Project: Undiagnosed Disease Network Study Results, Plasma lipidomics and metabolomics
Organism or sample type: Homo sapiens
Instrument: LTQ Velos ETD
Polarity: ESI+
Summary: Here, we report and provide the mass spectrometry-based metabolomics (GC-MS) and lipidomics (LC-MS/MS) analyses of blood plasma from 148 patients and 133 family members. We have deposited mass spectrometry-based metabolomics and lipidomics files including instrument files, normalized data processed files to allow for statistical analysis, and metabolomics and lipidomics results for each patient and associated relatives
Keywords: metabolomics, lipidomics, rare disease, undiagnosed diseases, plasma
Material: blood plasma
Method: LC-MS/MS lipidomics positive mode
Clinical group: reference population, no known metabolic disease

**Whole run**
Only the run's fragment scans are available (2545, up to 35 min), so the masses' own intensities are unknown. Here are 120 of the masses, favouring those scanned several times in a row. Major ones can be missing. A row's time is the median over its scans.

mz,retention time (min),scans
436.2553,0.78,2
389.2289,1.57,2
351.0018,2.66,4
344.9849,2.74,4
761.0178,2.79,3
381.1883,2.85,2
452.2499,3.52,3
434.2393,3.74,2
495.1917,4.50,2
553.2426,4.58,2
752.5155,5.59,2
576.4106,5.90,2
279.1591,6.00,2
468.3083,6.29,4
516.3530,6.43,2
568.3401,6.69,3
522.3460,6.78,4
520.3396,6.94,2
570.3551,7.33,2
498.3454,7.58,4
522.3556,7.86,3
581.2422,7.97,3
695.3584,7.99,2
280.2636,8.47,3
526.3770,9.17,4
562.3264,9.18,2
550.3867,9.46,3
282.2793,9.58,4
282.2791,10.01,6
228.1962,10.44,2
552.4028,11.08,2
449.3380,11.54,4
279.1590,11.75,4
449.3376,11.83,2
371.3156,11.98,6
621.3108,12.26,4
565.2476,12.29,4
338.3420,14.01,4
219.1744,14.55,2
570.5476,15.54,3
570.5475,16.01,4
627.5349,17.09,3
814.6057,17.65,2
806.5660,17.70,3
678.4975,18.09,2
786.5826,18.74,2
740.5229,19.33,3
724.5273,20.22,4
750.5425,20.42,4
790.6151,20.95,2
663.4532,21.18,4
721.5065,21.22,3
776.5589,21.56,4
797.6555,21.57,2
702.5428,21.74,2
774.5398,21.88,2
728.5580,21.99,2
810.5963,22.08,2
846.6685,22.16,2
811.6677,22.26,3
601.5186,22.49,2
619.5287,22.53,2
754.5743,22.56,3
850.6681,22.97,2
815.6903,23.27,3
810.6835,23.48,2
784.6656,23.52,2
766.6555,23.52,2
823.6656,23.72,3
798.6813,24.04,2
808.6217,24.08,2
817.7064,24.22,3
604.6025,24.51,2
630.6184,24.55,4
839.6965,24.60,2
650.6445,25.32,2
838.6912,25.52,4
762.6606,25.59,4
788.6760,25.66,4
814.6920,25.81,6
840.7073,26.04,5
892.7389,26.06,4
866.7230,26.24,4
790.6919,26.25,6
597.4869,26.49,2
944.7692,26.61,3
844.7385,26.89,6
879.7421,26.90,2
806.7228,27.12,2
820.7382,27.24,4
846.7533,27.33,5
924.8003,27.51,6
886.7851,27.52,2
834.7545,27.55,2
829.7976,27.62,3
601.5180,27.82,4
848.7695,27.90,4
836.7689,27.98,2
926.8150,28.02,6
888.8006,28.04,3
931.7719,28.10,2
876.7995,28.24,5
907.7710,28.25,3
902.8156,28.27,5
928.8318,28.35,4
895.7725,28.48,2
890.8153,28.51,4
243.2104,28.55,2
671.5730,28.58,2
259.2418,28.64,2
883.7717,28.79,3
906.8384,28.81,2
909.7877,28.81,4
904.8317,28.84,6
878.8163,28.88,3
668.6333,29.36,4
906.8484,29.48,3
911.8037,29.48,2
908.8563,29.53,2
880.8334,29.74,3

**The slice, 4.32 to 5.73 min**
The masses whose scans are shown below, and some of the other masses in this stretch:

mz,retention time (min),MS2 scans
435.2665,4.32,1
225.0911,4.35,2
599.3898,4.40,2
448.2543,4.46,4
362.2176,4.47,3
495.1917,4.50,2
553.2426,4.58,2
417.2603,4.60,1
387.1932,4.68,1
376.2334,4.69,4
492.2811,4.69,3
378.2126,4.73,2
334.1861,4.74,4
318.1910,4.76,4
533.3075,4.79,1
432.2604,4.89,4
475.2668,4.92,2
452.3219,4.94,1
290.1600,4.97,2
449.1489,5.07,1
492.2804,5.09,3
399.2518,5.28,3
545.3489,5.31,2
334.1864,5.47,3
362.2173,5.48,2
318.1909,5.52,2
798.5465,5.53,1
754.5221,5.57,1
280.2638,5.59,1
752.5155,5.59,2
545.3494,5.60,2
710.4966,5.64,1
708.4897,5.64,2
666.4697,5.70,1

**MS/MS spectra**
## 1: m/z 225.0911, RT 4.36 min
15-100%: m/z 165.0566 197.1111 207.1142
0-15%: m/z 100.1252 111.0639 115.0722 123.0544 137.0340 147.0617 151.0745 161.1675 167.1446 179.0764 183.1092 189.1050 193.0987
The ion is C15H13O2+. A better scan would help confirm this. Some main peaks are unassigned, so the spectrum may be mixed.

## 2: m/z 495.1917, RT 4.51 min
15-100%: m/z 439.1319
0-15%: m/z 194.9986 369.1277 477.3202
Ranked ion formulas (unconfirmed): C25H32N2NaO5S+, score 0.08.

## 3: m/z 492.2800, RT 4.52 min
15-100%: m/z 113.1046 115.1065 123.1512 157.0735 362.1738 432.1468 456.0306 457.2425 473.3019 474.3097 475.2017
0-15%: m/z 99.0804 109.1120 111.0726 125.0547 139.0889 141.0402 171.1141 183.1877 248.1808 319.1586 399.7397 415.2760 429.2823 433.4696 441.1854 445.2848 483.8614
The ion is C23H42NO10+. A better scan would help confirm this.

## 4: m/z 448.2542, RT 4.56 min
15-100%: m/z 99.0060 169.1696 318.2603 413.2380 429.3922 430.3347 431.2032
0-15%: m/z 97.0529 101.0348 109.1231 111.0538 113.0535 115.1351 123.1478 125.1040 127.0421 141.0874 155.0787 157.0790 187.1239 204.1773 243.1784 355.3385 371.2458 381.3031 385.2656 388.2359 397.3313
By mass alone: 169.1696 C10H21N2+, 101.0348 C3H5N2O2+.

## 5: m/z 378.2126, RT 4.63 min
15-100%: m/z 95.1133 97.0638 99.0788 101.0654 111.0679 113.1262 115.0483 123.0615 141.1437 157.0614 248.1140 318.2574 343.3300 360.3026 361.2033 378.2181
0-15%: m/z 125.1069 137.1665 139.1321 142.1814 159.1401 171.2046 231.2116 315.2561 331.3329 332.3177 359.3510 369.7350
By mass alone: 157.0614 C6H9N2O3+, 125.1069 C7H13N2+.

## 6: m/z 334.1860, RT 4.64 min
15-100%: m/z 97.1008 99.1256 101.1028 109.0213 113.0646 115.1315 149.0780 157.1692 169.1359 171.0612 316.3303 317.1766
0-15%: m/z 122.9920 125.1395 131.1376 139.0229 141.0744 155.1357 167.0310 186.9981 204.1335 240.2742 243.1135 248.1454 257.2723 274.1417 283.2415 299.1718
The ion is C15H28NO7+. A better scan would help confirm this. Some main peaks are unassigned, so the spectrum may be mixed.

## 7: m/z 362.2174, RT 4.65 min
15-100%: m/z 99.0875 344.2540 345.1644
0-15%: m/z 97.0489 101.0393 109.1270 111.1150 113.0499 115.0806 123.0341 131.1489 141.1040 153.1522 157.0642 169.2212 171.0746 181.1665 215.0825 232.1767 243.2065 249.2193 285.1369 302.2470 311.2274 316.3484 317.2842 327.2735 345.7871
The ion is C17H32NO7+. A better scan would help confirm this. Some main peaks are unassigned, so the spectrum may be mixed.

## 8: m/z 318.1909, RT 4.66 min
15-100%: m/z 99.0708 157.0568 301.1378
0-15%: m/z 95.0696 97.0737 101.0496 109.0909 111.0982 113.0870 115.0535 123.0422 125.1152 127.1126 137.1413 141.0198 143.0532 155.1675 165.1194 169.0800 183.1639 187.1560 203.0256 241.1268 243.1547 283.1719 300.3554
The ion is C15H28NO6+. A better scan would help confirm this. Some main peaks are unassigned, so the spectrum may be mixed.

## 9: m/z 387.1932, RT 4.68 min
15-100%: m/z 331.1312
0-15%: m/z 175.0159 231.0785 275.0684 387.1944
Tentative composition C22H23N6O+. Possibly formed in the source.
Assigned peaks: 387.1944 C22H23N6O+ (precursor); 331.1312 C18H15N6O+ loss of C4H8

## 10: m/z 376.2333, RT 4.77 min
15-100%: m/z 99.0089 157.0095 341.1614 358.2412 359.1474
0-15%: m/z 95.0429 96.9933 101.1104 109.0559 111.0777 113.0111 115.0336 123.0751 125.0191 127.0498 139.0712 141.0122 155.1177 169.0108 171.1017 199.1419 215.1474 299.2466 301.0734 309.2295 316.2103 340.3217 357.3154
Tentative composition C18H34NO7+. A better scan would help confirm this. Some main peaks are unassigned, so the spectrum may be mixed.

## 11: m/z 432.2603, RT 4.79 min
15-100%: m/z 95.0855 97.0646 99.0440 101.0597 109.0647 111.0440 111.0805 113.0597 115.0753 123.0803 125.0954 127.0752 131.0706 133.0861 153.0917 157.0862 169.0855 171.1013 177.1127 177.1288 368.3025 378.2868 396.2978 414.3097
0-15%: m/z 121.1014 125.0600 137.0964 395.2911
Tentative composition C22H34N5O4+. A better scan would help confirm this.
Assigned peaks: 171.1013 C9H15O3+; 169.0855 C9H13O3+; 157.0862 C8H13O3+; 153.0917 C9H13O2+; 137.0964 C9H13O+; 131.0706 C6H11O3+; 127.0752 C7H11O2+; 125.0954 C8H13O+; 125.0600 C7H9O2+; 123.0803 C8H11O+; 121.1014 C9H13+; 115.0753 C6H11O2+; 113.0597 C6H9O2+; 111.0805 C7H11O+; 111.0440 C6H7O2+; 109.0647 C7H9O+; 101.0597 C5H9O2+; 99.0440 C5H7O2+; 97.0646 C6H9O+; 95.0855 C7H11+

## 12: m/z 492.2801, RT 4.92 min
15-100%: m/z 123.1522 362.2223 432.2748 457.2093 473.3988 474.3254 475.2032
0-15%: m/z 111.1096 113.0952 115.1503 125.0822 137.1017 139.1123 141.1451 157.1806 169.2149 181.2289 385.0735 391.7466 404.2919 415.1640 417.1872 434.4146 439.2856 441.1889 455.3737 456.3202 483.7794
The ion is C23H42NO10+. A better scan would help confirm this.

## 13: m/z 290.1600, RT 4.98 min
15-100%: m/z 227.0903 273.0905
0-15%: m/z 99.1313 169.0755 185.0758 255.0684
The ion is C13H24NO6+. A better scan would help confirm this. Some main peaks are unassigned, so the spectrum may be mixed.

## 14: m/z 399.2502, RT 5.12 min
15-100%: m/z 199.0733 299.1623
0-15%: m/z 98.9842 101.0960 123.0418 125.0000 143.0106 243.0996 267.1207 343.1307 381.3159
Putatively Tri(butoxyethyl)phosphate (C18H39O7P, [M+H]+): CCCCOCCOP(=O)(OCCOCCCC)OCCOCCCC. (Organic acids and derivatives > Organic phosphoric acids and derivatives).
Assigned peaks: 299.1623 C12H28O6P+ (piece *OP(=O)(OCCOCCCC)OCCOCCCC); 243.0996 C8H20O6P+ loss of C10H20O; 199.0733 C6H16O5P+; 143.0106 C2H8O5P+; 125.0000 C2H6O4P+; 101.0960 C6H13O+ (piece *CCOCCCC); 98.9842 H4O4P+

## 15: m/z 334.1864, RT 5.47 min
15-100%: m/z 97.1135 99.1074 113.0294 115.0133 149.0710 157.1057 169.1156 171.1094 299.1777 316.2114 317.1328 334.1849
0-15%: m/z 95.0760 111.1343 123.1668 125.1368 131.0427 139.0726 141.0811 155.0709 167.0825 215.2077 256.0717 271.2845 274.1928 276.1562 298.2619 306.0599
Tentative composition C15H28NO7+. A better scan would help confirm this. Some main peaks are unassigned, so the spectrum may be mixed.

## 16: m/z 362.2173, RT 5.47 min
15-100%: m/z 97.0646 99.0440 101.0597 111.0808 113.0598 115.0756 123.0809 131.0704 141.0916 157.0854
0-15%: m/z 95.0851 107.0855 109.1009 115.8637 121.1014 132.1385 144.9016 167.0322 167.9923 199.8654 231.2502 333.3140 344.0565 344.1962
Likely formula C17H28O7 ([M+NH4]+, ion C17H32NO7+).
Assigned peaks: 157.0854 C8H13O3+; 141.0916 C8H13O2+; 131.0704 C6H11O3+; 123.0809 C8H11O+; 121.1014 C9H13+; 115.0756 C6H11O2+; 113.0598 C6H9O2+; 111.0808 C7H11O+; 109.1009 C8H13+; 107.0855 C8H11+; 101.0597 C5H9O2+; 99.0440 C5H7O2+; 97.0646 C6H9O+; 95.0851 C7H11+

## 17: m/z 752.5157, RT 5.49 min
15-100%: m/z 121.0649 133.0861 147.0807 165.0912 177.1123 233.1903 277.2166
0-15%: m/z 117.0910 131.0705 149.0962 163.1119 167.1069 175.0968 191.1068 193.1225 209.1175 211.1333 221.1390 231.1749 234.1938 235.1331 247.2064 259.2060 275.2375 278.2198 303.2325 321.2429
Tentatively CC(C)(C)CC(C)(C)c1ccc(OCCOCCOCCOCCOCCOCCOCCOCCOCCOCCOCCOCCO)cc1 or a related isomer (C38H70O13, [M+NH4]+).
Possible structures for C38H70O13 [M+NH4]+ (probability): CC(C)(C)CC(C)(C)c1ccc(OCCOCCOCCOCCOCCOCCOCCOCCOCCOCCOCCOCCO)cc1 (0.42); CCCCCCCCc1ccc(OCCOCCOCCOCCOCCOCCOCCOCCOCCOCCOCCOCCO)cc1 (0.17); none of these (0.41)
Assigned peaks: 321.2429 C20H33O3+; 277.2166 C18H29O2+; 275.2375 C19H31O+; 259.2060 C18H27O+; 233.1903 C16H25O+; 211.1333 C12H19O3+; 209.1175 C12H17O3+; 193.1225 C12H17O2+; 191.1068 C12H15O2+; 177.1123 C8H17O4+; 175.0968 C8H15O4+; 165.0912 C10H13O2+; 163.1119 C11H15O+; 149.0962 C10H13O+; 147.0807 C10H11O+; 133.0861 C6H13O3+; 131.0705 C6H11O3+; 121.0649 C8H9O+

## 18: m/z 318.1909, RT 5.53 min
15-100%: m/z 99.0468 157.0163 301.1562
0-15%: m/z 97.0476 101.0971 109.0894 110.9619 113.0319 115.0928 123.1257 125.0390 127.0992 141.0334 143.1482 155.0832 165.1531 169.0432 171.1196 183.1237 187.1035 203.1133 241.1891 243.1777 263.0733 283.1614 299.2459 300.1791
The ion is C15H28NO6+. A better scan would help confirm this. Some main peaks are unassigned, so the spectrum may be mixed.

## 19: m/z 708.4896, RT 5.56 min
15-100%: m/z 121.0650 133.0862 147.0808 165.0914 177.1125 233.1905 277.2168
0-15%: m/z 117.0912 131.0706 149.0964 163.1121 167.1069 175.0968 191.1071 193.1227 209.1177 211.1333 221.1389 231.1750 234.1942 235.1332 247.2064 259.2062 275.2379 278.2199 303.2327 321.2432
Likely formula C36H66O12 ([M+NH4]+, ion C36H70NO12+).
Possible structures for C36H66O12 [M+NH4]+ (probability): Octoxynol-11, CC(C)(C)CC(C)(C)c1ccc(OCCOCCOCCOCCOCCOCCOCCOCCOCCOCCOCCO)cc1 (0.44); CCCCCCCCc1ccc(OCCOCCOCCOCCOCCOCCOCCOCCOCCOCCOCCO)cc1 (0.20); none of these (0.36)
Assigned peaks: 321.2432 C20H33O3+; 277.2168 C18H29O2+; 275.2379 C19H31O+; 259.2062 C18H27O+; 233.1905 C16H25O+; 211.1333 C12H19O3+; 209.1177 C12H17O3+; 191.1071 C12H15O2+; 177.1125 C8H17O4+; 175.0968 C8H15O4+; 167.1069 C10H15O2+; 165.0914 C10H13O2+; 149.0964 C10H13O+; 147.0808 C10H11O+; 133.0862 C6H13O3+; 131.0706 C6H11O3+; 121.0650 C8H9O+

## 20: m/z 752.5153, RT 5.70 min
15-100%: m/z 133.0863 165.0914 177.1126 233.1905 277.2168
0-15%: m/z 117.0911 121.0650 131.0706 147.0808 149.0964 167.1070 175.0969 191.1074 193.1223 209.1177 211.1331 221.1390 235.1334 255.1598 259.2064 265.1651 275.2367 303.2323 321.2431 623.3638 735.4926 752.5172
Likely formula C38H70O13 ([M+NH4]+, ion C38H74NO13+).
Possible structures for C38H70O13 [M+NH4]+ (probability): CC(C)(C)CC(C)(C)c1ccc(OCCOCCOCCOCCOCCOCCOCCOCCOCCOCCOCCOCCO)cc1 (0.48); CCCCCCCCc1ccc(OCCOCCOCCOCCOCCOCCOCCOCCOCCOCCOCCOCCO)cc1 (0.12); none of these (0.40)
Assigned peaks: 752.5172 C38H74NO13+ (precursor); 735.4926 C38H71O13+ loss of NH3; 321.2431 C20H33O3+; 303.2323 C20H31O2+; 277.2168 C18H29O2+; 259.2064 C18H27O+; 235.1334 C14H19O3+; 233.1905 C16H25O+; 221.1390 C10H21O5+; 211.1331 C12H19O3+; 209.1177 C12H17O3+; 193.1223 C12H17O2+; 191.1074 C12H15O2+; 177.1126 C8H17O4+; 175.0969 C8H15O4+; 165.0914 C10H13O2+; 149.0964 C10H13O+; 147.0808 C10H11O+; 133.0863 C6H13O3+; 131.0706 C6H11O3+; 121.0650 C8H9O+

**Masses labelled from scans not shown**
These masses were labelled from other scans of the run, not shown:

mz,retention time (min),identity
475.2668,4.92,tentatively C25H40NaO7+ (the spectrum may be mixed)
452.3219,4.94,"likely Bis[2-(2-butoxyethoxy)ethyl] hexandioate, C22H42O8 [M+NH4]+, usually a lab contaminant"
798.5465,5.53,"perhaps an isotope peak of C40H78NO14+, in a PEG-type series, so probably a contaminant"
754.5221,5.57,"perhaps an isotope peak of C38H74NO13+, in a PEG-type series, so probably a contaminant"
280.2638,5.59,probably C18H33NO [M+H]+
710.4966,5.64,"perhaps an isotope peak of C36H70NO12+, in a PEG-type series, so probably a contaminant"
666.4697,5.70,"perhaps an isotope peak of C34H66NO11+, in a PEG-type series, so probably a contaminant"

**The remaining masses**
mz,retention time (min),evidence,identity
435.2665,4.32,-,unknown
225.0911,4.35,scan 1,probably C15H13O2+ (the spectrum may be mixed)
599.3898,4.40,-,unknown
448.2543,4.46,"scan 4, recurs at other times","unknown (perhaps background, or a peak's tail)"
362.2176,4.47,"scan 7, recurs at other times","probably C17H32NO7+ (the spectrum may be mixed) (perhaps background, or a peak's tail)"
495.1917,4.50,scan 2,unknown
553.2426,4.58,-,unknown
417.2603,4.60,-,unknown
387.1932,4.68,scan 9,tentatively C22H23N6O+
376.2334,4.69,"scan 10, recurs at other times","tentatively C18H34NO7+ (the spectrum may be mixed) (perhaps background, or a peak's tail)"
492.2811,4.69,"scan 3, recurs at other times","probably C23H42NO10+ (perhaps background, or a peak's tail)"
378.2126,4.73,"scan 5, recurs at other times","unknown (perhaps background, or a peak's tail)"
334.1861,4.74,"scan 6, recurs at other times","probably C15H28NO7+ (the spectrum may be mixed) (perhaps background, or a peak's tail)"
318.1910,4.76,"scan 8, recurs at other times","probably C15H28NO6+ (the spectrum may be mixed) (perhaps background, or a peak's tail)"
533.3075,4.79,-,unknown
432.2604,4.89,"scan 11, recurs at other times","tentatively C22H34N5O4+ (perhaps background, or a peak's tail)"
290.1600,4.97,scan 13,probably C13H24NO6+ (the spectrum may be mixed)
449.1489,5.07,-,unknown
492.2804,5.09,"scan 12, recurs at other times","probably C23H42NO10+ (perhaps background, or a peak's tail)"
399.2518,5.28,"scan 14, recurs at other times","putatively Tri(butoxyethyl)phosphate, C18H39O7P [M+H]+, usually a lab contaminant (perhaps background, or a peak's tail)"
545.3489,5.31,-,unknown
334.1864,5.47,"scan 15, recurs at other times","tentatively C15H28NO7+ (the spectrum may be mixed) (perhaps background, or a peak's tail)"
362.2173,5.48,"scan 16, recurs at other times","probably C17H28O7 [M+NH4]+ (perhaps background, or a peak's tail)"
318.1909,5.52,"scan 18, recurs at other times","probably C15H28NO6+ (the spectrum may be mixed) (perhaps background, or a peak's tail)"
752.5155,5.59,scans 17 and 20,"tentatively CC(C)(C)CC(C)(C)c1ccc(OCCOCCOCCOCCOCCOCCOCCOCCOCCOCCOCCOCCO)cc1 or an isomer, C38H70O13 [M+NH4]+, usually a lab contaminant"
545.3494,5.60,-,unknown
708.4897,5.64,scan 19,"probably C36H66O12 [M+NH4]+, in a PEG-type series, so probably a contaminant"